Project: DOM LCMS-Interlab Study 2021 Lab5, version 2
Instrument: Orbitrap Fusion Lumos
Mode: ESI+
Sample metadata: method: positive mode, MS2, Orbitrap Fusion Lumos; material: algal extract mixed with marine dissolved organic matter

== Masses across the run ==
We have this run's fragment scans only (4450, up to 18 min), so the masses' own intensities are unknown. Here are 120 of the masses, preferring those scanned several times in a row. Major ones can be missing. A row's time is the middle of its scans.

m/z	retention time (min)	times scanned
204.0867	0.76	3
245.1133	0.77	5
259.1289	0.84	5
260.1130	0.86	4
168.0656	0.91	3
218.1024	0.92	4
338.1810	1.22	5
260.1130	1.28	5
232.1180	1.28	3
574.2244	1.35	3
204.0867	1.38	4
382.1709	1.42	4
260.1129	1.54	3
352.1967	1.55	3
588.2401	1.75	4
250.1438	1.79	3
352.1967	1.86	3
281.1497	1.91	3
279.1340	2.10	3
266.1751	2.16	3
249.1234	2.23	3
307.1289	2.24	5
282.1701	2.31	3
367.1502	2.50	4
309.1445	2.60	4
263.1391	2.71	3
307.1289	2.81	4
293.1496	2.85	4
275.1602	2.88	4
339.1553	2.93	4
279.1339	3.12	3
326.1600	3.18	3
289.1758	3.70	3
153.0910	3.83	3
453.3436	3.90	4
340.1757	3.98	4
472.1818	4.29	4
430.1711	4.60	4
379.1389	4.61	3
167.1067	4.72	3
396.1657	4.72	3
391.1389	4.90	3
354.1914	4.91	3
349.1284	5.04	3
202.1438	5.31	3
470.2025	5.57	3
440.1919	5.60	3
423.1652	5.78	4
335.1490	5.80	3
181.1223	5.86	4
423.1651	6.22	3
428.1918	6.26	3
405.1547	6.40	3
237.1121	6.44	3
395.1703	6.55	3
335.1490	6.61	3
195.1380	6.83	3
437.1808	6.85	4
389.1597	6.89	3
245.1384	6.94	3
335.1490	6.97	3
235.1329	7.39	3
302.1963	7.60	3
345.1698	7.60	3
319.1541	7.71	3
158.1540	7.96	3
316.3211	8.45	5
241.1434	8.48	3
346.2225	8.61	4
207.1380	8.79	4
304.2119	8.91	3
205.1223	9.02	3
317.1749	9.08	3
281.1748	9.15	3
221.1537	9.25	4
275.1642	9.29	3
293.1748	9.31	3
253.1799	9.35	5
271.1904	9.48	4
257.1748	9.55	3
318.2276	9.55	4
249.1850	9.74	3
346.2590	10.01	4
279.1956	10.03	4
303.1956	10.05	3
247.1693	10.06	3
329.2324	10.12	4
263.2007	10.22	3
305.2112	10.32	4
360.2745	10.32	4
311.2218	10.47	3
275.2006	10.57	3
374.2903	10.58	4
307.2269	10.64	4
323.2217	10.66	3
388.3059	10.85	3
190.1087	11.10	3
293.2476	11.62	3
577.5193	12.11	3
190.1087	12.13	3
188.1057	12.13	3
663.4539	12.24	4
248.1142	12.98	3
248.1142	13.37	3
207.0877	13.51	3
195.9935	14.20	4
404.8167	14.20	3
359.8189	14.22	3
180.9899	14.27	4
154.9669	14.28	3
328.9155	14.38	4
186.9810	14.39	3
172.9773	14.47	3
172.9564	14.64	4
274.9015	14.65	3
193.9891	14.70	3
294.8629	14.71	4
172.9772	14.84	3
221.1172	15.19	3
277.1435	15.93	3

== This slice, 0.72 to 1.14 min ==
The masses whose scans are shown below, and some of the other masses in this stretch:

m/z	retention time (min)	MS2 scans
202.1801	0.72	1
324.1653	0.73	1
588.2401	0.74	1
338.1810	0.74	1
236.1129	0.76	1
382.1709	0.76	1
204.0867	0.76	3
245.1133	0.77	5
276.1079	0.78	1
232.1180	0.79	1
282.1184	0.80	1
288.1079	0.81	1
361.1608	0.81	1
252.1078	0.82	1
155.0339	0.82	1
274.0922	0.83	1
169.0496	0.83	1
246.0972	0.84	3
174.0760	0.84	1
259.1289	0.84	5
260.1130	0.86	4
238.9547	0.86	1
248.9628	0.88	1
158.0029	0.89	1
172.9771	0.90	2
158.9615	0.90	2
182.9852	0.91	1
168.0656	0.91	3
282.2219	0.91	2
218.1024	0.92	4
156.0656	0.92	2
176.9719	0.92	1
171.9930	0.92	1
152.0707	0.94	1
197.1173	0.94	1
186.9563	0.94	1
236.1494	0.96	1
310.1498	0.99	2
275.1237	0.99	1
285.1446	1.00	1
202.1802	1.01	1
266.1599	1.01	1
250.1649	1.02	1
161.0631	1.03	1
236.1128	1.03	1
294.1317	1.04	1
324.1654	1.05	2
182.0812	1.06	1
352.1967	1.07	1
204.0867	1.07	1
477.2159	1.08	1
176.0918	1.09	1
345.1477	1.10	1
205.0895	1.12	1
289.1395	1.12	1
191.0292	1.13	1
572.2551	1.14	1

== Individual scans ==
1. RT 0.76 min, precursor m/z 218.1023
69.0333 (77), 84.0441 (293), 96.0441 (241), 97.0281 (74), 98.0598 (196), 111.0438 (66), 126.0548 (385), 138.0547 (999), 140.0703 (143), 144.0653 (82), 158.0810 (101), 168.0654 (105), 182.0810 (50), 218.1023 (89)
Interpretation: Ion formula C9H16NO5+; adduct and structure open. May be an in-source fragment. (p = 1.00).
Assigned peaks:
m/z 69.0333 C4H5O+ (loss of C5H11NO4)
m/z 84.0441 C4H6NO+ (loss of C5H10O4)
m/z 96.0441 C5H6NO+ (loss of C4H10O4)
m/z 97.0281 C5H5O2+ (loss of C4H11NO3)
m/z 98.0598 C5H8NO+ (loss of C4H8O4)
m/z 111.0438 C6H7O2+ (loss of C3H9NO3)
m/z 126.0548 C6H8NO2+ (loss of C3H8O3)
m/z 138.0547 C7H8NO2+
m/z 140.0703 C7H10NO2+ (loss of C2H6O3)
m/z 144.0653 C6H10NO3+ (loss of C3H6O2)
m/z 158.0810 C7H12NO3+ (loss of C2H4O2)
m/z 168.0654 C8H10NO3+
m/z 182.0810 C9H12NO3+ (loss of 2 H2O)
m/z 218.1023 precursor

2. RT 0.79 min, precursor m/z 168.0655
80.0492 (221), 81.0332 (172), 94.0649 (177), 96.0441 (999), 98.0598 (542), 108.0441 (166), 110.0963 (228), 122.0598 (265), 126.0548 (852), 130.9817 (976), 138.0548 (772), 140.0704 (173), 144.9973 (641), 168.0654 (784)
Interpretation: Ion formula C8H10NO3+; adduct and structure open. May be an in-source fragment. (p = 1.00).
Assigned peaks:
m/z 80.0492 C5H6N+ (loss of C3H4O3)
m/z 81.0332 C5H5O+ (loss of C3H5NO2)
m/z 94.0649 C6H8N+ (loss of C2H2O3)
m/z 96.0441 C5H6NO+ (loss of C3H4O2)
m/z 98.0598 C5H8NO+ (loss of C3H2O2)
m/z 108.0441 C6H6NO+ (loss of C2H4O2)
m/z 122.0598 C7H8NO+ (loss of CH2O2)
m/z 126.0548 C6H8NO2+ (loss of C2H2O)
m/z 138.0548 C7H8NO2+ (loss of CH2O)
m/z 140.0704 C7H10NO2+ (loss of CO)
m/z 168.0654 precursor

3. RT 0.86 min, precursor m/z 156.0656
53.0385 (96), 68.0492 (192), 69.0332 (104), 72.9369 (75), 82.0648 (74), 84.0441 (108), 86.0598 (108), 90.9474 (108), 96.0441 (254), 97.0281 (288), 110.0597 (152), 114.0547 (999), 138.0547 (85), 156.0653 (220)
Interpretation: Ion formula C7H10NO3+; adduct and structure open. (p = 0.99).
Assigned peaks:
m/z 53.0385 C4H5+ (loss of C3H5NO3)
m/z 68.0492 C4H6N+ (loss of C3H4O3)
m/z 69.0332 C4H5O+ (loss of C3H5NO2)
m/z 82.0648 C5H8N+ (loss of C2H2O3)
m/z 84.0441 C4H6NO+ (loss of C3H4O2)
m/z 86.0598 C4H8NO+ (loss of C3H2O2)
m/z 96.0441 C5H6NO+ (loss of C2H4O2)
m/z 97.0281 C5H5O2+ (loss of C2H5NO)
m/z 110.0597 C6H8NO+ (loss of CH2O2)
m/z 114.0547 C5H8NO2+ (loss of C2H2O)
m/z 138.0547 C7H8NO2+ (loss of H2O)
m/z 156.0653 precursor

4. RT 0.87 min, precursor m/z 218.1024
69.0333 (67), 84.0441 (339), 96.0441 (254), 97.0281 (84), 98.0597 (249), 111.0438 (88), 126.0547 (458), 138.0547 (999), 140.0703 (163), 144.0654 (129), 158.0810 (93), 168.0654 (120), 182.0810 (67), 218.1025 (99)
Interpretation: Ion formula C9H16NO5+; adduct and structure open. May be an in-source fragment. (p = 1.00).
Assigned peaks:
m/z 69.0333 C4H5O+ (loss of C5H11NO4)
m/z 84.0441 C4H6NO+ (loss of C5H10O4)
m/z 96.0441 C5H6NO+ (loss of C4H10O4)
m/z 97.0281 C5H5O2+ (loss of C4H11NO3)
m/z 98.0597 C5H8NO+ (loss of C4H8O4)
m/z 111.0438 C6H7O2+ (loss of C3H9NO3)
m/z 126.0547 C6H8NO2+ (loss of C3H8O3)
m/z 138.0547 C7H8NO2+
m/z 140.0703 C7H10NO2+ (loss of C2H6O3)
m/z 144.0654 C6H10NO3+ (loss of C3H6O2)
m/z 158.0810 C7H12NO3+ (loss of C2H4O2)
m/z 168.0654 C8H10NO3+
m/z 182.0810 C9H12NO3+ (loss of 2 H2O)
m/z 218.1025 precursor

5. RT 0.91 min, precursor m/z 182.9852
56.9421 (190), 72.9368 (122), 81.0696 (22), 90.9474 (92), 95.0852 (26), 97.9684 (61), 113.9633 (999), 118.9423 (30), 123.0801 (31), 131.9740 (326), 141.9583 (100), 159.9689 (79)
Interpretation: Likely inorganic or metal-containing ion. (p = 0.80)

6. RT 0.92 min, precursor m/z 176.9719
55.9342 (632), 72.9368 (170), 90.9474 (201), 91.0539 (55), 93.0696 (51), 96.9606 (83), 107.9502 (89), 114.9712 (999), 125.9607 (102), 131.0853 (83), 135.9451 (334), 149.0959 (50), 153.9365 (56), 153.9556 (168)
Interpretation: Likely inorganic or metal-containing ion. (p = 0.80)

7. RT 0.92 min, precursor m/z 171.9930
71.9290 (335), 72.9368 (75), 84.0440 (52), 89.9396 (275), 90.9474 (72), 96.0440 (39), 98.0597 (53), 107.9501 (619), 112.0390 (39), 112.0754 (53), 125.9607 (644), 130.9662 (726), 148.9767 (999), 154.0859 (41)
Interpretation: Likely inorganic or metal-containing ion. (p = 0.80)

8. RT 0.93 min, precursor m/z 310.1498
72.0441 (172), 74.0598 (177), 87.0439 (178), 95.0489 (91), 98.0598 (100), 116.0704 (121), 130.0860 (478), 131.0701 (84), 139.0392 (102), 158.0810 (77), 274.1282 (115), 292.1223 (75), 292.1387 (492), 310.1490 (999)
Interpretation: Ion formula C12H24NO8+; adduct and structure open. (p = 0.99).
Assigned peaks:
m/z 72.0441 C3H6NO+
m/z 74.0598 C3H8NO+
m/z 87.0439 C4H7O2+
m/z 95.0489 C6H7O+
m/z 98.0598 C5H8NO+
m/z 116.0704 C5H10NO2+ (loss of C7H14O6)
m/z 130.0860 C6H12NO2+ (loss of C6H12O6)
m/z 131.0701 C6H11O3+ (loss of C6H13NO5)
m/z 139.0392 C7H7O3+
m/z 158.0810 C7H12NO3+ (loss of C5H12O5)
m/z 274.1282 C12H20NO6+ (loss of 2 H2O)
m/z 292.1387 C12H22NO7+ (loss of H2O)
m/z 310.1490 precursor

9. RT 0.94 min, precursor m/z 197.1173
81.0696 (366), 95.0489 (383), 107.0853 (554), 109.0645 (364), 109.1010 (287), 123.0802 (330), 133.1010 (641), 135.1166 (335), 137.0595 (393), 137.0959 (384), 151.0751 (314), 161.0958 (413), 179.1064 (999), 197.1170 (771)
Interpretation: Likely Loliolide, CC1(C)CC(O)CC2(C)OC(=O)C=C12 or a close isomer (C11H16O3, [M+H]+). (p = 0.76). Likely class: Benzofurans.
Assigned peaks:
m/z 81.0696 C6H9+ (loss of C5H8O3)
m/z 95.0489 C6H7O+ (loss of C5H10O2)
m/z 107.0853 C8H11+ (loss of C3H6O3)
m/z 109.0645 C7H9O+ (loss of C4H8O2)
m/z 109.1010 C8H13+ (loss of C3H4O3)
m/z 123.0802 C8H11O+ (loss of C3H6O2)
m/z 133.1010 C10H13+ (loss of CH2O2 + H2O)
m/z 135.1166 C10H15+ (loss of CH2O3)
m/z 137.0595 C8H9O2+ (loss of C3H8O)
m/z 137.0959 C9H13O+ (loss of C2H4O2)
m/z 151.0751 C9H11O2+ (loss of C2H6O)
m/z 161.0958 C11H13O+ (loss of 2 H2O)
m/z 179.1064 C11H15O2+ (loss of H2O)
m/z 197.1170 precursor
Candidates for C11H16O3 [M+H]+, with the chance of each:
0.40 Loliolide, CC1(C)CC(O)CC2(C)OC(=O)C=C12
0.60 something else

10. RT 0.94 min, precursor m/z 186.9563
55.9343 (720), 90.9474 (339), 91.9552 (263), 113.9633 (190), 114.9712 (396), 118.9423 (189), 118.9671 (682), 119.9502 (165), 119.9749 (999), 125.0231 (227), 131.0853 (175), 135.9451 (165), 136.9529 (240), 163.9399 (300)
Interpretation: Likely inorganic or metal-containing ion. (p = 0.80)

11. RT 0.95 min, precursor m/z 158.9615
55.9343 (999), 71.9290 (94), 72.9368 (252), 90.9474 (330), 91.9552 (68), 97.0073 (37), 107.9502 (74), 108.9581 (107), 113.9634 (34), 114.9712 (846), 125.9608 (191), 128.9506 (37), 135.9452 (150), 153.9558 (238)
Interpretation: Likely salt cluster ion. (p = 0.80)

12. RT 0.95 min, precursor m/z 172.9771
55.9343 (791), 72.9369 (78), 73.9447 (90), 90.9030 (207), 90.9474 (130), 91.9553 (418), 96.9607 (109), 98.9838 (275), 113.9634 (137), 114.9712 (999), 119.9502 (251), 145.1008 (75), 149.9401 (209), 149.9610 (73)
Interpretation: Likely inorganic or metal-containing ion. (p = 0.80)

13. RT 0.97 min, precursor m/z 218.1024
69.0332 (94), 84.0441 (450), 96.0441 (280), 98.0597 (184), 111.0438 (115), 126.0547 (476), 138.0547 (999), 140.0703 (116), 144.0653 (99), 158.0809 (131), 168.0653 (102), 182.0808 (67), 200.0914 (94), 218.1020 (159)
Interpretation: Ion formula C9H16NO5+; adduct and structure open. (p = 1.00).
Assigned peaks:
m/z 69.0332 C4H5O+ (loss of C5H11NO4)
m/z 84.0441 C4H6NO+ (loss of C5H10O4)
m/z 96.0441 C5H6NO+ (loss of C4H10O4)
m/z 98.0597 C5H8NO+ (loss of C4H8O4)
m/z 111.0438 C6H7O2+ (loss of C3H9NO3)
m/z 126.0547 C6H8NO2+ (loss of C3H8O3)
m/z 138.0547 C7H8NO2+
m/z 140.0703 C7H10NO2+ (loss of C2H6O3)
m/z 144.0653 C6H10NO3+ (loss of C3H6O2)
m/z 158.0809 C7H12NO3+ (loss of C2H4O2)
m/z 168.0653 C8H10NO3+
m/z 182.0808 C9H12NO3+ (loss of 2 H2O)
m/z 200.0914 C9H14NO4+ (loss of H2O)
m/z 218.1020 precursor

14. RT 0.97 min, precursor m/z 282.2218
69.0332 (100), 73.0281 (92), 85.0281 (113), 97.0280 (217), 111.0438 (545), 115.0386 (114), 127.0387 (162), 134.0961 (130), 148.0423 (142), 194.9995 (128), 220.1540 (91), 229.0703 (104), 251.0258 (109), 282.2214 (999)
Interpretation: Ion formula probably C20H28N+. This scan alone may not settle the call.

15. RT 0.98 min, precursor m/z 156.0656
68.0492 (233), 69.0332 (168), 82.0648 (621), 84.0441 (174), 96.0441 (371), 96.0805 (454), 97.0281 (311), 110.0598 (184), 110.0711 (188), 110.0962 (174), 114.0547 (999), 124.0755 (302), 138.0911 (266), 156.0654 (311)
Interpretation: Ion formula C7H10NO3+; adduct and structure open. (p = 0.98).
Assigned peaks:
m/z 68.0492 C4H6N+ (loss of C3H4O3)
m/z 69.0332 C4H5O+ (loss of C3H5NO2)
m/z 82.0648 C5H8N+ (loss of C2H2O3)
m/z 84.0441 C4H6NO+ (loss of C3H4O2)
m/z 96.0441 C5H6NO+ (loss of C2H4O2)
m/z 97.0281 C5H5O2+ (loss of C2H5NO)
m/z 110.0598 C6H8NO+ (loss of CH2O2)
m/z 114.0547 C5H8NO2+ (loss of C2H2O)
m/z 156.0654 precursor

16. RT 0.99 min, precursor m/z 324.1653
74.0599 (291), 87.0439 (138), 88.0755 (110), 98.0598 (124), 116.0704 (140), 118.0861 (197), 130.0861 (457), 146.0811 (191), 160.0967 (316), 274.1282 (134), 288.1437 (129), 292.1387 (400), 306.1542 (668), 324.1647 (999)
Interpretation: Likely formula C13H25NO8 ([M+H]+, ion C13H26NO8+). This scan alone may not settle the call. (p = 0.90).
Assigned peaks:
m/z 74.0599 C3H8NO+
m/z 87.0439 C4H7O2+
m/z 88.0755 C4H10NO+
m/z 98.0598 C5H8NO+
m/z 116.0704 C5H10NO2+
m/z 118.0861 C5H12NO2+
m/z 130.0861 C6H12NO2+ (loss of C7H14O6)
m/z 146.0811 C6H12NO3+ (loss of C7H14O5)
m/z 160.0967 C7H14NO3+ (loss of C6H12O5)
m/z 274.1282 C12H20NO6+
m/z 288.1437 C13H22NO6+ (loss of 2 H2O)
m/z 292.1387 C12H22NO7+ (loss of CH4O)
m/z 306.1542 C13H24NO7+ (loss of H2O)
m/z 324.1647 precursor

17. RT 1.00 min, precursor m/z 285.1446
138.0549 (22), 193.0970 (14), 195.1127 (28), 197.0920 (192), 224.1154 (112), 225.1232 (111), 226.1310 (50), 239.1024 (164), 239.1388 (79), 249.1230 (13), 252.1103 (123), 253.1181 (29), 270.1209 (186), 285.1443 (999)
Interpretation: [M+H]+ of C13H20N2O5, probably Palythene, CC=CNC1=C(OC)C(=NCC(=O)O)CC(O)(CO)C1. (p = 0.76). Likely class: Carboxylic acids and derivatives.
Assigned peaks:
m/z 138.0549 C7H8NO2+ (loss of C6H13NO3)
m/z 193.0970 C10H13N2O2+ (loss of C3H8O3)
m/z 195.1127 C10H15N2O2+ (loss of C3H6O3)
m/z 197.0920 C9H13N2O3+ (loss of C4H8O2)
m/z 224.1154 C11H16N2O3+•
m/z 225.1232 C11H17N2O3+ from *N=C1CC(O)(CO)CC(NC=CC)=C1OC
m/z 226.1310 C11H18N2O3+•
m/z 239.1024 C11H15N2O4+ (loss of C2H6O)
m/z 239.1388 C12H19N2O3+ (loss of CH2O2)
m/z 249.1230 C13H17N2O3+ (loss of 2 H2O)
m/z 252.1103 C12H16N2O4+•
m/z 253.1181 C12H17N2O4+ (loss of CH4O)
m/z 270.1209 C12H18N2O5+•
m/z 285.1443 precursor
Candidates for C13H20N2O5 [M+H]+, with the chance of each:
0.76 Palythene, CC=CNC1=C(OC)C(=NCC(=O)O)CC(O)(CO)C1
0.24 something else

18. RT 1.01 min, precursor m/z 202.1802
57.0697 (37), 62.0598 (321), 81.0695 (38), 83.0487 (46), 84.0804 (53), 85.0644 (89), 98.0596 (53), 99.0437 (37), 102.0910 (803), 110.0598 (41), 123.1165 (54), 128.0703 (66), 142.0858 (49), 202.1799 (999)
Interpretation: Formula C11H23NO2, ion [M+H]+. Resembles 4-Hydroxy-1-(2-hydroxyethyl)-2,2,6,6-tetramethylpiperidine (CC1(C)CC(O)CC(C)(C)N1CCO) but not peak for peak; possibly an isomer.
Assigned peaks:
m/z 57.0697 C4H9+ (loss of C7H15NO2)
m/z 62.0598 C2H8NO+ (loss of C9H16O)
m/z 81.0695 C6H9+
m/z 84.0804 C5H10N+ (loss of C6H14O2)
m/z 85.0644 C5H9O+ (loss of C6H15NO)
m/z 102.0910 C5H12NO+ (loss of C6H12O)
m/z 123.1165 C9H15+
m/z 202.1799 precursor

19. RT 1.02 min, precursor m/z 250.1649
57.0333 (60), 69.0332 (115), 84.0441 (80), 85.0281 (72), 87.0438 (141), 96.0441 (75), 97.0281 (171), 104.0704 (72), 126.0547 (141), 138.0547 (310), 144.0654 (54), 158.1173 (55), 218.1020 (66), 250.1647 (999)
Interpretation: Small ions: 158.1173 C8H16NO2+, 104.0704 C4H10NO2+, 87.0438 C4H7O2+, 57.0333 C3H5O+. Formula: undetermined. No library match.

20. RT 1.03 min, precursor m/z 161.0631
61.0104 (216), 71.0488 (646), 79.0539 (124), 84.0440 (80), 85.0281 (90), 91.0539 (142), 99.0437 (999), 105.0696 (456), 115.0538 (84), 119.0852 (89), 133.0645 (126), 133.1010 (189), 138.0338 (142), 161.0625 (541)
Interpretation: Small ions: 99.0437 C5H7O2+, 85.0281 C4H5O2+, 84.0440 C4H6NO+, 71.0488 C4H7O+. Formula: undetermined. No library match.

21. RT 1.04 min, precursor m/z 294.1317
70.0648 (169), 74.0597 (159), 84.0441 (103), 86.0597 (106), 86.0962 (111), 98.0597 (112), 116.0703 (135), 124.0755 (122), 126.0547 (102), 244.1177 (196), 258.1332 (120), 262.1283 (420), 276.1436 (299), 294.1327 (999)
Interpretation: Small ions: 126.0547 C6H8NO2+, 124.0755 C7H10NO+, 116.0703 C5H10NO2+, 98.0597 C5H8NO+, 86.0962 C5H12N+, 86.0597 C4H8NO+, 84.0441 C4H6NO+, 74.0597 C3H8NO+, 70.0648 C4H8N+. Commonly read as 86.0962 (leucine or isoleucine immonium), 84.0441 (glutamate or glutamine fragment), 70.0648 (proline immonium), though other structures fit. Formula: undetermined. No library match.

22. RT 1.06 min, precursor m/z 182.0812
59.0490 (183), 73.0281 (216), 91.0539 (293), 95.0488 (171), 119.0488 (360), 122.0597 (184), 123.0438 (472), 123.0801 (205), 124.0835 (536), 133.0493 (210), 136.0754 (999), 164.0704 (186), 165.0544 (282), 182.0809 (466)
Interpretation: [M+H]+ of C9H11NO3, probably Tyrosine, NC(Cc1ccc(O)cc1)C(=O)O. (p = 0.77).
Assigned peaks:
m/z 59.0490 C3H7O+ (loss of C6H5NO2)
m/z 73.0281 C3H5O2+ (loss of C6H7NO)
m/z 91.0539 C7H7+ benzyl/tropylium
m/z 95.0488 C6H7O+ from *c1ccc(O)cc1
m/z 119.0488 C8H7O+ (loss of CH5NO2)
m/z 122.0597 C7H8NO+ (loss of C2H4O2)
m/z 123.0438 C7H7O2+ (loss of C2H5NO)
m/z 123.0801 C8H11O+ (loss of CHNO2)
m/z 136.0754 C8H10NO+ tyrosine immonium
m/z 164.0704 C9H10NO2+ (loss of H2O)
m/z 165.0544 C9H9O3+ (loss of NH3)
m/z 182.0809 precursor
Candidates for C9H11NO3 [M+H]+, with the chance of each:
0.77 Tyrosine, NC(Cc1ccc(O)cc1)C(=O)O
0.23 something else

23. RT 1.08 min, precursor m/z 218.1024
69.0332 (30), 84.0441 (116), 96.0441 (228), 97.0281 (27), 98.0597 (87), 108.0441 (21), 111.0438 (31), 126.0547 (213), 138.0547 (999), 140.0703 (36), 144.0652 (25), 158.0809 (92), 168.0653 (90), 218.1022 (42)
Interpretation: Ion formula C9H16NO5+; adduct and structure open. (p = 1.00). Likely class: Organooxygen compounds. May be an in-source fragment.
Assigned peaks:
m/z 84.0441 C4H6NO+ (loss of C5H10O4)
m/z 96.0441 C5H6NO+ (loss of C4H10O4)
m/z 98.0597 C5H8NO+ (loss of C4H8O4)
m/z 126.0547 C6H8NO2+ (loss of C3H8O3)
m/z 138.0547 C7H8NO2+
m/z 158.0809 C7H12NO3+ (loss of C2H4O2)
m/z 168.0653 C8H10NO3+
m/z 218.1022 precursor

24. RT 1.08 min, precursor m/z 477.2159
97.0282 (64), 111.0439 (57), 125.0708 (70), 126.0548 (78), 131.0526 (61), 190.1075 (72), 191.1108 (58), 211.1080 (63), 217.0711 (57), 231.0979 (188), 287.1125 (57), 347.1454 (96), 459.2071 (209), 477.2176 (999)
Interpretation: Small ions: 126.0548 C6H8NO2+, 125.0708 C6H9N2O+, 111.0439 C6H7O2+, 97.0282 C5H5O2+. Formula: undetermined. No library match.

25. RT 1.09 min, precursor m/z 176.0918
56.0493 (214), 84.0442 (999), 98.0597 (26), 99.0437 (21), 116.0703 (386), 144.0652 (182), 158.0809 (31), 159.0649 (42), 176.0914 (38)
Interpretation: Tentatively dimethyl 2-aminopentanedioate, COC(=O)CCC(N)C(=O)OC (C7H13NO4, [M+H]+). (p = 0.70).
Assigned peaks:
m/z 56.0493 C3H6N+ (loss of C4H8O4)
m/z 84.0442 C4H6NO+ (loss of C3H8O3)
m/z 116.0703 C5H10NO2+ (loss of C2H4O2)
m/z 144.0652 C6H10NO3+ (loss of CH4O)
m/z 159.0649 C7H11O4+ (loss of NH3)
m/z 176.0914 precursor
Candidates for C7H13NO4 [M+H]+, with the chance of each:
0.70 dimethyl 2-aminopentanedioate, COC(=O)CCC(N)C(=O)OC
0.30 something else

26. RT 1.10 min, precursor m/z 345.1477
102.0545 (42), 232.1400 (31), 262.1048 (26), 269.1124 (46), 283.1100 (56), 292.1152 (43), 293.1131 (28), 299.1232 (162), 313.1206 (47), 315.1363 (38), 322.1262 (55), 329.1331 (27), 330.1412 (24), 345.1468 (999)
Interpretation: Precursor loses CH2O to 315.1363, CH4O to 313.1206. Small ions: 102.0545 C4H8NO2+. Formula: undetermined. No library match.

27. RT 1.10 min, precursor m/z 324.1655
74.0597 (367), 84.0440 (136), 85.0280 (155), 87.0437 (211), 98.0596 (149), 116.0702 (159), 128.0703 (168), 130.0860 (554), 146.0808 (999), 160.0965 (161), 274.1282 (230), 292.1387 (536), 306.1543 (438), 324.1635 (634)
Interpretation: Ion formula C13H26NO8+; adduct and structure open. (p = 1.00). Likely class: Organooxygen compounds.
Assigned peaks:
m/z 74.0597 C3H8NO+
m/z 84.0440 C4H6NO+
m/z 85.0280 C4H5O2+
m/z 87.0437 C4H7O2+
m/z 98.0596 C5H8NO+
m/z 116.0702 C5H10NO2+
m/z 128.0703 C6H10NO2+ (loss of C7H16O6)
m/z 130.0860 C6H12NO2+ (loss of C7H14O6)
m/z 146.0808 C6H12NO3+ (loss of C7H14O5)
m/z 160.0965 C7H14NO3+ (loss of C6H12O5)
m/z 274.1282 C12H20NO6+
m/z 292.1387 C12H22NO7+ (loss of CH4O)
m/z 306.1543 C13H24NO7+ (loss of H2O)
m/z 324.1635 precursor

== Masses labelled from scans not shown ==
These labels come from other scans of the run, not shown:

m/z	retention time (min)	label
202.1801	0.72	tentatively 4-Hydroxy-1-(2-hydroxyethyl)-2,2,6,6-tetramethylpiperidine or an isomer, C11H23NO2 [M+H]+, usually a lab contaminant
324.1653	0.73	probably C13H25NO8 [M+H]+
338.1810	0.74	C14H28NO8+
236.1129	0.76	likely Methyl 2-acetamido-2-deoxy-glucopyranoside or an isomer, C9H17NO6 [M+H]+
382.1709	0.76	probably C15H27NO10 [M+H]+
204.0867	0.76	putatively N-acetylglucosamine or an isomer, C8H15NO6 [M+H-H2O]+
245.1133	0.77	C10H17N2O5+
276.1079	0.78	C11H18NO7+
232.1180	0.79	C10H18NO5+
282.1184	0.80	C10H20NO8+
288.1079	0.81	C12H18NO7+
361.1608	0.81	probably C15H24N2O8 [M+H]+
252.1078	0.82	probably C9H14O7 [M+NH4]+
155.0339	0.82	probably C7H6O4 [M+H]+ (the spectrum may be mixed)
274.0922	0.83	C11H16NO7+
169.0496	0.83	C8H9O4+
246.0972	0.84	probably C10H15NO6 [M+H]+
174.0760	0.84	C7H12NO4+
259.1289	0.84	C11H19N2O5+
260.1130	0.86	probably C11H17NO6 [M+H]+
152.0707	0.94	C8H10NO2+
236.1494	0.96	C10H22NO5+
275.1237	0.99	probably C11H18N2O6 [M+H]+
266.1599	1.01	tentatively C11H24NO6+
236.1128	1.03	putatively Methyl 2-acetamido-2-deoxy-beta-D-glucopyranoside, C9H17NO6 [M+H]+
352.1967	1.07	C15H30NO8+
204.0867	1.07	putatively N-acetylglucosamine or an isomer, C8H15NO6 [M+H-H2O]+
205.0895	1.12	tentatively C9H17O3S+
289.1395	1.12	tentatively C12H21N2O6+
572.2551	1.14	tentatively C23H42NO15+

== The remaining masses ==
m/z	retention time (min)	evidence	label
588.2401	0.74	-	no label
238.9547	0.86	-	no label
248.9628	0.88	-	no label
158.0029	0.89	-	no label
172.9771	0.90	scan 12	probably an inorganic or metal-containing ion
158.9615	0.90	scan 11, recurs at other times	probably a salt cluster ion (perhaps background, or a peak's tail)
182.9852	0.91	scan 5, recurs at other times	probably an inorganic or metal-containing ion (perhaps background, or a peak's tail)
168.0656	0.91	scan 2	C8H10NO3+
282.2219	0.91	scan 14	tentatively C20H28N+
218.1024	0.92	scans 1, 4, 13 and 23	C9H16NO5+
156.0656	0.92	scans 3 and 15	C7H10NO3+
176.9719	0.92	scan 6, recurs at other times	probably an inorganic or metal-containing ion (perhaps background, or a peak's tail)
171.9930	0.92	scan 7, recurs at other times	probably an inorganic or metal-containing ion (perhaps background, or a peak's tail)
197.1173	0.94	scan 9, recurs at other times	likely Loliolide or an isomer, C11H16O3 [M+H]+ (perhaps background, or a peak's tail)
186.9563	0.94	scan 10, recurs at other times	probably an inorganic or metal-containing ion (perhaps background, or a peak's tail)
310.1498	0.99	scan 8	C12H24NO8+
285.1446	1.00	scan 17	likely Palythene, C13H20N2O5 [M+H]+
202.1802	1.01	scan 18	tentatively 4-Hydroxy-1-(2-hydroxyethyl)-2,2,6,6-tetramethylpiperidine or an isomer, C11H23NO2 [M+H]+, usually a lab contaminant
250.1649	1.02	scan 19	no label
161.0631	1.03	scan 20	no label
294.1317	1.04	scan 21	no label
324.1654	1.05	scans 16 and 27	probably C13H25NO8 [M+H]+
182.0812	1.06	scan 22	likely Tyrosine, C9H11NO3 [M+H]+
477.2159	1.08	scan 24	no label
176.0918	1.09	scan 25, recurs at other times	tentatively dimethyl 2-aminopentanedioate, C7H13NO4 [M+H]+ (perhaps background, or a peak's tail)
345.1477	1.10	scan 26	no label
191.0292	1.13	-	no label